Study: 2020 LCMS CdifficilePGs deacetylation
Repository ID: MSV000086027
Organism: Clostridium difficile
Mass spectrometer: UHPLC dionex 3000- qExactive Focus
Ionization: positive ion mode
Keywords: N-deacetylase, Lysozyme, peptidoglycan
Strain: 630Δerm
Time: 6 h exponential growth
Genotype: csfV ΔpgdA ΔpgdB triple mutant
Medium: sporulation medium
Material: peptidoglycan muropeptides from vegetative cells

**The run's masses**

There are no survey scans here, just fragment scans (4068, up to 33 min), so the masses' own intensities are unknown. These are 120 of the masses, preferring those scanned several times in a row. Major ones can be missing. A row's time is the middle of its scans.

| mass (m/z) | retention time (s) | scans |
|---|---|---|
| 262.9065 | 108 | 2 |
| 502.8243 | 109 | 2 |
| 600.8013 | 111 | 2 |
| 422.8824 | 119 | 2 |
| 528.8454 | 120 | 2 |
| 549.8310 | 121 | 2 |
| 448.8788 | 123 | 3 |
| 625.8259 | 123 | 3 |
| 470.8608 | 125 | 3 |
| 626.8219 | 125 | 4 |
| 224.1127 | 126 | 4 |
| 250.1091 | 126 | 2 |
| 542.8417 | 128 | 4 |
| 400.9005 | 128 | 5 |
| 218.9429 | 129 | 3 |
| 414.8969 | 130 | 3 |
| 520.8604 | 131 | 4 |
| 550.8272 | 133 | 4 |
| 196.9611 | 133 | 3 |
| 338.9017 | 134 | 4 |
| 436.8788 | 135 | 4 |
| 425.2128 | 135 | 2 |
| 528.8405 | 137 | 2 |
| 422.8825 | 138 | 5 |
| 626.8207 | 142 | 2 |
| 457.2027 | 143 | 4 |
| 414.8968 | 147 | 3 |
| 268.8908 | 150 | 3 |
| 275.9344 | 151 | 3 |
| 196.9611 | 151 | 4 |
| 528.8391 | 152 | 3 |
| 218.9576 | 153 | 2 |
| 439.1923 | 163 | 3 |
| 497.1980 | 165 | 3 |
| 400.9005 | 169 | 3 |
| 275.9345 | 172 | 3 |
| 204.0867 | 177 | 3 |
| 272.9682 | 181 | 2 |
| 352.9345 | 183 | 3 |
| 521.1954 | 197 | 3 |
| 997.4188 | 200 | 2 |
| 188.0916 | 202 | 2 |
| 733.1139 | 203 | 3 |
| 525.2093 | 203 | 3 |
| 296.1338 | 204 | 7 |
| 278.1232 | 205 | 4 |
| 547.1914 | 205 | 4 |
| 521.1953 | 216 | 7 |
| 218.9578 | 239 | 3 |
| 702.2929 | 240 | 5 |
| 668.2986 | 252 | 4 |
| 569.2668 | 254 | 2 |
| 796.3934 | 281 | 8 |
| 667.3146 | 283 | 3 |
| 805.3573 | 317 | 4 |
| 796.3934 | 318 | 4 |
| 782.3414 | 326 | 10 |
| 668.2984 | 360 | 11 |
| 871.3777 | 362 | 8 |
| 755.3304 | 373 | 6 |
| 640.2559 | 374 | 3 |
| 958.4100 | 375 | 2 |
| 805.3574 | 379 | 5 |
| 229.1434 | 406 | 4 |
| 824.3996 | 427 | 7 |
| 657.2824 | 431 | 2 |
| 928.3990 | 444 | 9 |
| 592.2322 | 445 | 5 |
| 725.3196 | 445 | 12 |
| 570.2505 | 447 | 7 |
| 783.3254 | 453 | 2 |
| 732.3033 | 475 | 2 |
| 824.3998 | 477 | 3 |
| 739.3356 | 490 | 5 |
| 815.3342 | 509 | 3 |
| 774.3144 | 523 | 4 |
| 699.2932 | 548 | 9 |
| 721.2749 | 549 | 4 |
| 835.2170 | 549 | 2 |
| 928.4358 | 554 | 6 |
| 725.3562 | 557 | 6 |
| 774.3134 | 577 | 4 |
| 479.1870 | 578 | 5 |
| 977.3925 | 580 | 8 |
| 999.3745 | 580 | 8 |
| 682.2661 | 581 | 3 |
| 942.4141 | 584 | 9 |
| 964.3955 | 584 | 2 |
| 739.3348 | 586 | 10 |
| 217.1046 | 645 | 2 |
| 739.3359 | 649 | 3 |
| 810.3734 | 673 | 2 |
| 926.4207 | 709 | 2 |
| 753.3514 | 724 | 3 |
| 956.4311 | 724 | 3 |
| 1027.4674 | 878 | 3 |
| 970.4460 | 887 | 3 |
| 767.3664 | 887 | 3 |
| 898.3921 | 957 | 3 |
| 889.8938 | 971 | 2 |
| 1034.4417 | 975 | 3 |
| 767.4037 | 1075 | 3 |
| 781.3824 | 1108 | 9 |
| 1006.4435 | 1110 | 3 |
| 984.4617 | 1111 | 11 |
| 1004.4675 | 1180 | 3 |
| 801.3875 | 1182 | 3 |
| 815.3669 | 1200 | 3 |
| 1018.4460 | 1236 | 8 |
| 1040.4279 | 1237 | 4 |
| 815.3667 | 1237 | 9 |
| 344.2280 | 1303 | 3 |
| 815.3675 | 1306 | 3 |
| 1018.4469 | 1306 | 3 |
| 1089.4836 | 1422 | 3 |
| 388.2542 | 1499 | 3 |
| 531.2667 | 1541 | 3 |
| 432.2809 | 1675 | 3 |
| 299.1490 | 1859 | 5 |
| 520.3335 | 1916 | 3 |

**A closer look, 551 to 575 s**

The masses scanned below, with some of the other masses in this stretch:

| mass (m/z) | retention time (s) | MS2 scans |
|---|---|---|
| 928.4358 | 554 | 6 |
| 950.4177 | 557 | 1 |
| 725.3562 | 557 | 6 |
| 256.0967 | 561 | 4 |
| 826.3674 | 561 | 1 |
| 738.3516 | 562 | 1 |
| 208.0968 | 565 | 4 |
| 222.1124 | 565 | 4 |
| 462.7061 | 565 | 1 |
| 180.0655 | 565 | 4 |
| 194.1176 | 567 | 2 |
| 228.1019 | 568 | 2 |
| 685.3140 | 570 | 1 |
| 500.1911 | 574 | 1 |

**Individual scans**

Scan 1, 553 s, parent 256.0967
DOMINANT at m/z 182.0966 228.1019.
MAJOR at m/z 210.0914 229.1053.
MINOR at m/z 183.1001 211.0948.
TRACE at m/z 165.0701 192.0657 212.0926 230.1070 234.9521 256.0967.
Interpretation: Best ion formula, uncertain: C15H14NO3+.
Fragment ions:
256.0967 precursor
228.1019 C14H14NO2+
210.0914 C14H12NO+
182.0966 C13H12N+

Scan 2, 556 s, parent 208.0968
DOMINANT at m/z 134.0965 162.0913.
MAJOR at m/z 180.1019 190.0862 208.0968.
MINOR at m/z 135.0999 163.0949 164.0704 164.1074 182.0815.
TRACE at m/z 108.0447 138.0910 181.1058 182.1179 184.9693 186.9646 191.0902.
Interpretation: Ion C11H14NO3+, likely [M+H]+ of C11H13NO3; structure open.
Fragment ions:
208.0968 precursor
190.0862 C11H12NO2+
182.0815 C9H12NO3+
180.1019 C10H14NO2+
164.1074 C10H14NO+
164.0704 C9H10NO2+
162.0913 C10H12NO+
134.0965 C9H12N+

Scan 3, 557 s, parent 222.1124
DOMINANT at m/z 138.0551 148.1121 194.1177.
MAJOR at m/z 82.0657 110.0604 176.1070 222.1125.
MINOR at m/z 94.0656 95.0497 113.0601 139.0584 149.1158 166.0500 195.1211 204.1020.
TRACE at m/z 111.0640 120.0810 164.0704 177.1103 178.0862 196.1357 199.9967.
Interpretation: Ion C12H16NO3+, likely [M+H]+ of C12H15NO3; structure open.
Fragment ions:
222.1125 precursor
204.1020 C12H14NO2+
194.1177 C11H16NO2+
176.1070 C11H14NO+
166.0500 C8H8NO3+
148.1121 C10H14N+
138.0551 C7H8NO2+
120.0810 C8H10N+
113.0601 C6H9O2+
110.0604 C6H8NO+
95.0497 C6H7O+
94.0656 C6H8N+
82.0657 C5H8N+

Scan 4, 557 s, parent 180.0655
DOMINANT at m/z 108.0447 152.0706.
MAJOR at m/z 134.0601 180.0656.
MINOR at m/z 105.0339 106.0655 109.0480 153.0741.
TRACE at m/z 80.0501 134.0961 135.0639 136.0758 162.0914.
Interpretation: Ion C9H10NO3+, likely [M+H]+ of C9H9NO3; structure open.
Fragment ions:
180.0656 precursor
152.0706 C8H10NO2+
134.0601 C8H8NO+
108.0447 C6H6NO+
106.0655 C7H8N+
105.0339 C7H5O+

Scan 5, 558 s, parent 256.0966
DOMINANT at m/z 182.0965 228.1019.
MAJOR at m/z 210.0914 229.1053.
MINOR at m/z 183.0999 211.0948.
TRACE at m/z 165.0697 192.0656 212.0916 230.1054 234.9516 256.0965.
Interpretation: Best ion formula, uncertain: C15H14NO3+.
Fragment ions:
256.0965 precursor
228.1019 C14H14NO2+
210.0914 C14H12NO+
192.0656 C10H10NO3+
182.0965 C13H12N+

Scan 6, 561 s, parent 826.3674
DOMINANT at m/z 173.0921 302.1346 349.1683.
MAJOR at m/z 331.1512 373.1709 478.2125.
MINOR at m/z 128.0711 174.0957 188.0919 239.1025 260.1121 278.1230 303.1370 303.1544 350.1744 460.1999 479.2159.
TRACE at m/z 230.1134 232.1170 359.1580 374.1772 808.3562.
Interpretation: Fragments with one fitting formula: 173.0921 C7H13N2O3+, 128.0711 C6H10NO2+.

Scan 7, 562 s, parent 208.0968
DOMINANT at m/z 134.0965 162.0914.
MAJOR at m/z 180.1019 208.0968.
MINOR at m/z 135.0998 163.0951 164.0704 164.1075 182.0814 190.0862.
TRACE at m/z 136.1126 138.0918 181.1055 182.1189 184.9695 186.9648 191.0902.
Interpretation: Ion C11H14NO3+, likely [M+H]+ of C11H13NO3; structure open.
Fragment ions:
208.0968 precursor
190.0862 C11H12NO2+
182.0814 C9H12NO3+
180.1019 C10H14NO2+
164.1075 C10H14NO+
164.0704 C9H10NO2+
162.0914 C10H12NO+
134.0965 C9H12N+

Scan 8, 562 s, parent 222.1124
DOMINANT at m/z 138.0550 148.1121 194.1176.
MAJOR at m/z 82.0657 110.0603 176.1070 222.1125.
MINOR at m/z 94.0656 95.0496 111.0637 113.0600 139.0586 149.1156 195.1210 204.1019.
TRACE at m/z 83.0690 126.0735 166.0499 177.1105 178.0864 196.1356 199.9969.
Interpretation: Ion C12H16NO3+, likely [M+H]+ of C12H15NO3; structure open.
Fragment ions:
222.1125 precursor
204.1019 C12H14NO2+
194.1176 C11H16NO2+
176.1070 C11H14NO+
166.0499 C8H8NO3+
148.1121 C10H14N+
138.0550 C7H8NO2+
113.0600 C6H9O2+
110.0603 C6H8NO+
95.0496 C6H7O+
94.0656 C6H8N+
82.0657 C5H8N+

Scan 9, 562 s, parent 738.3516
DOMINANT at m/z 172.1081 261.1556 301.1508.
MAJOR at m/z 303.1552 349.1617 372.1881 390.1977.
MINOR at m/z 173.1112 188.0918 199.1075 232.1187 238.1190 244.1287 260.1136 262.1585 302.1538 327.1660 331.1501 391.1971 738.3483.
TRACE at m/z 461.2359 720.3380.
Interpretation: Fragments with one fitting formula: 172.1081 C7H14N3O2+. Ranked ion formulas (unconfirmed): C36H48N7O10+ 0.14.

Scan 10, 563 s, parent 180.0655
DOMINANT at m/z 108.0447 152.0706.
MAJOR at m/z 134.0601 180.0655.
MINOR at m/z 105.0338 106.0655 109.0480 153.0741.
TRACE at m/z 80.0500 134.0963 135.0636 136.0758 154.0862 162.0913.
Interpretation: Ion C9H10NO3+, likely [M+H]+ of C9H9NO3; structure open.
Fragment ions:
180.0655 precursor
152.0706 C8H10NO2+
134.0601 C8H8NO+
108.0447 C6H6NO+
106.0655 C7H8N+
105.0338 C7H5O+

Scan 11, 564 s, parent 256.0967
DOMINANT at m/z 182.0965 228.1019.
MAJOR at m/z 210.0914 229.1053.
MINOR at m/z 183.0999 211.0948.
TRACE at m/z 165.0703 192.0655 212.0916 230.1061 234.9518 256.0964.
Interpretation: Best ion formula, uncertain: C15H14NO3+.
Fragment ions:
256.0964 precursor
228.1019 C14H14NO2+
210.0914 C14H12NO+
182.0965 C13H12N+

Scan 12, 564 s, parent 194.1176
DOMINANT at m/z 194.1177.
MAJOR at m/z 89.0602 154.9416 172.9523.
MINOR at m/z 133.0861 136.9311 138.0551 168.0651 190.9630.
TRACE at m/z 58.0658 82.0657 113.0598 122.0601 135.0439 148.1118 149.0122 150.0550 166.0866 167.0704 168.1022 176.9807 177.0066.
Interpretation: Ion C11H16NO2+, likely [M+H]+ of C11H15NO2; structure open.

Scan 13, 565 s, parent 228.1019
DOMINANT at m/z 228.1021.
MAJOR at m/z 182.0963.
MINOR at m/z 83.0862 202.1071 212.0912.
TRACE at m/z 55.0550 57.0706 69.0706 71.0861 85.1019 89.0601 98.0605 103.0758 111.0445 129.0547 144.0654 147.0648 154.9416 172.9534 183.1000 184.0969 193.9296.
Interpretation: Ion C14H14NO2+, likely [M+H]+ of C14H13NO2; structure open.

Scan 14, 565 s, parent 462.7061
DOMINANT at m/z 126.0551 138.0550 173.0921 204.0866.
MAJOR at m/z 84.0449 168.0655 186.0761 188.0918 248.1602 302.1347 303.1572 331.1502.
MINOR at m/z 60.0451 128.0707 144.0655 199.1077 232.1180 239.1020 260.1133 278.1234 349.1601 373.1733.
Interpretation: Fragments with one fitting formula: 173.0921 C7H13N2O3+, 168.0655 C8H10NO3+, 144.0655 C6H10NO3+, 138.0550 C7H8NO2+, 128.0707 C6H10NO2+, 126.0551 C6H8NO2+, 84.0449 C4H6NO+, 60.0451 C2H6NO+. Commonly read as 84.0449 (glutamate or glutamine fragment), though other structures fit.

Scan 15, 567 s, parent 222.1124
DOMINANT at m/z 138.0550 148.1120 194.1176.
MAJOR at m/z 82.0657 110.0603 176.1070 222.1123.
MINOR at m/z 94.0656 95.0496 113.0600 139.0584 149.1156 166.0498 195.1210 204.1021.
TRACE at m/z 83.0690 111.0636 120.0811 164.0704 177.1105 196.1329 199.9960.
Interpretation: Ion C12H16NO3+, likely [M+H]+ of C12H15NO3; structure open.
Fragment ions:
222.1123 precursor
204.1021 C12H14NO2+
194.1176 C11H16NO2+
176.1070 C11H14NO+
166.0498 C8H8NO3+
148.1120 C10H14N+
138.0550 C7H8NO2+
113.0600 C6H9O2+
110.0603 C6H8NO+
95.0496 C6H7O+
94.0656 C6H8N+
82.0657 C5H8N+

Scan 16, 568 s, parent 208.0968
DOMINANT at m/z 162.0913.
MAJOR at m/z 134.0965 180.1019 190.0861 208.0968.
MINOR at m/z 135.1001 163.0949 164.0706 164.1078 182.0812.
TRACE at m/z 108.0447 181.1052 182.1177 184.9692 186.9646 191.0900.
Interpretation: Ion C11H14NO3+, likely [M+H]+ of C11H13NO3; structure open.
Fragment ions:
208.0968 precursor
190.0861 C11H12NO2+
182.0812 C9H12NO3+
180.1019 C10H14NO2+
164.1078 C10H14NO+
164.0706 C9H10NO2+
162.0913 C10H12NO+
134.0965 C9H12N+

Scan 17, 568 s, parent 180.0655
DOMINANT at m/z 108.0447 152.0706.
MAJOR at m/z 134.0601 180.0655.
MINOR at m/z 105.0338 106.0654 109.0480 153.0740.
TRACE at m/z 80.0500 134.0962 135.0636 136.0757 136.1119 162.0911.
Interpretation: Ion C9H10NO3+, likely [M+H]+ of C9H9NO3; structure open.
Fragment ions:
180.0655 precursor
152.0706 C8H10NO2+
134.0601 C8H8NO+
108.0447 C6H6NO+
106.0654 C7H8N+
105.0338 C7H5O+

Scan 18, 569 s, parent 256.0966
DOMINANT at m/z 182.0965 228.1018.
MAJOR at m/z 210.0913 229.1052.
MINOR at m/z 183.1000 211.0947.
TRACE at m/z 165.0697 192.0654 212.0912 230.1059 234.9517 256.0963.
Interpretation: Best ion formula, uncertain: C15H14NO3+.
Fragment ions:
256.0963 precursor
228.1018 C14H14NO2+
210.0913 C14H12NO+
182.0965 C13H12N+

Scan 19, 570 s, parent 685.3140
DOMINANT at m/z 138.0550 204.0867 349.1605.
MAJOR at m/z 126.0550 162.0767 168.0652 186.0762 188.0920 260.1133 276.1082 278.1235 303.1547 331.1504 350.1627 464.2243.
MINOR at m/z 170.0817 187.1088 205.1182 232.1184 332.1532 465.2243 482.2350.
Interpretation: Fragments with one fitting formula: 170.0817 C8H12NO3+, 138.0550 C7H8NO2+, 126.0550 C6H8NO2+. Ranked ion formulas (unconfirmed): C37H46N2NaO9+ 0.08.

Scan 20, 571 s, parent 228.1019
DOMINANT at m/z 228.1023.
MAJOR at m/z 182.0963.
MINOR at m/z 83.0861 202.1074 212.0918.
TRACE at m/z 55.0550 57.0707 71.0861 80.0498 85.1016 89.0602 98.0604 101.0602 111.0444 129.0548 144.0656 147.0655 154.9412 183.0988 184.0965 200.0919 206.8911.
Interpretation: Ion C14H14NO2+, likely [M+H]+ of C14H13NO2; structure open.

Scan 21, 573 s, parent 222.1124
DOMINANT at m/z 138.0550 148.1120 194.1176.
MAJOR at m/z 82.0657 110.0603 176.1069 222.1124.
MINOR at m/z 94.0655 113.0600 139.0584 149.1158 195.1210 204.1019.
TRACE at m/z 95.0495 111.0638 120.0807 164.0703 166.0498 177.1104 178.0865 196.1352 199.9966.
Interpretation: Ion C12H16NO3+, likely [M+H]+ of C12H15NO3; structure open.
Fragment ions:
222.1124 precursor
204.1019 C12H14NO2+
194.1176 C11H16NO2+
176.1069 C11H14NO+
166.0498 C8H8NO3+
148.1120 C10H14N+
138.0550 C7H8NO2+
113.0600 C6H9O2+
110.0603 C6H8NO+
95.0495 C6H7O+
94.0655 C6H8N+
82.0657 C5H8N+

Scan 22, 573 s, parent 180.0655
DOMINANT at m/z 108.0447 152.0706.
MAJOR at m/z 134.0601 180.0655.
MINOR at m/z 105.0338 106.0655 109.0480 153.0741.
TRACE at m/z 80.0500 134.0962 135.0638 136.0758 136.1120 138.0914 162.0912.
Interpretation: Ion C9H10NO3+, likely [M+H]+ of C9H9NO3; structure open.
Fragment ions:
180.0655 precursor
152.0706 C8H10NO2+
134.0601 C8H8NO+
108.0447 C6H6NO+
106.0655 C7H8N+
105.0338 C7H5O+

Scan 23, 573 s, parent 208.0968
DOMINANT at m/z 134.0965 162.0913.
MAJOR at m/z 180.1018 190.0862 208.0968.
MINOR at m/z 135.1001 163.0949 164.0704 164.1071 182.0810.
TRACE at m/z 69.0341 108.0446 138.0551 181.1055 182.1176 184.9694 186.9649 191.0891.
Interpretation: Ion C11H14NO3+, likely [M+H]+ of C11H13NO3; structure open.
Fragment ions:
208.0968 precursor
190.0862 C11H12NO2+
182.0810 C9H12NO3+
180.1018 C10H14NO2+
164.1071 C10H14NO+
164.0704 C9H10NO2+
162.0913 C10H12NO+
134.0965 C9H12N+

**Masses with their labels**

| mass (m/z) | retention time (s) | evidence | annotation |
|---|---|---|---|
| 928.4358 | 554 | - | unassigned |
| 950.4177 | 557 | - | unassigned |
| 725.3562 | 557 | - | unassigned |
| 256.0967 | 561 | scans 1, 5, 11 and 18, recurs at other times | tentatively C15H14NO3+ (perhaps background, or a peak's tail) |
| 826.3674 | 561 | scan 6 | unassigned |
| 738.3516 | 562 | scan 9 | unassigned |
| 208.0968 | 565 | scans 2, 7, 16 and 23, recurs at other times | probably C11H13NO3 [M+H]+ (perhaps background, or a peak's tail) |
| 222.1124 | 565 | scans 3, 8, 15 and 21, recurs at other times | probably C12H15NO3 [M+H]+ (perhaps background, or a peak's tail) |
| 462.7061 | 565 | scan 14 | unassigned |
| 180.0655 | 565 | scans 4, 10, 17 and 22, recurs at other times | probably C9H9NO3 [M+H]+ (perhaps background, or a peak's tail) |
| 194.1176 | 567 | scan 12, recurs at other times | probably C11H15NO2 [M+H]+ (perhaps background, or a peak's tail) |
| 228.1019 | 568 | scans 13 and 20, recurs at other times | probably C14H13NO2 [M+H]+ (perhaps background, or a peak's tail) |
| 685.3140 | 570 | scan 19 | unassigned |
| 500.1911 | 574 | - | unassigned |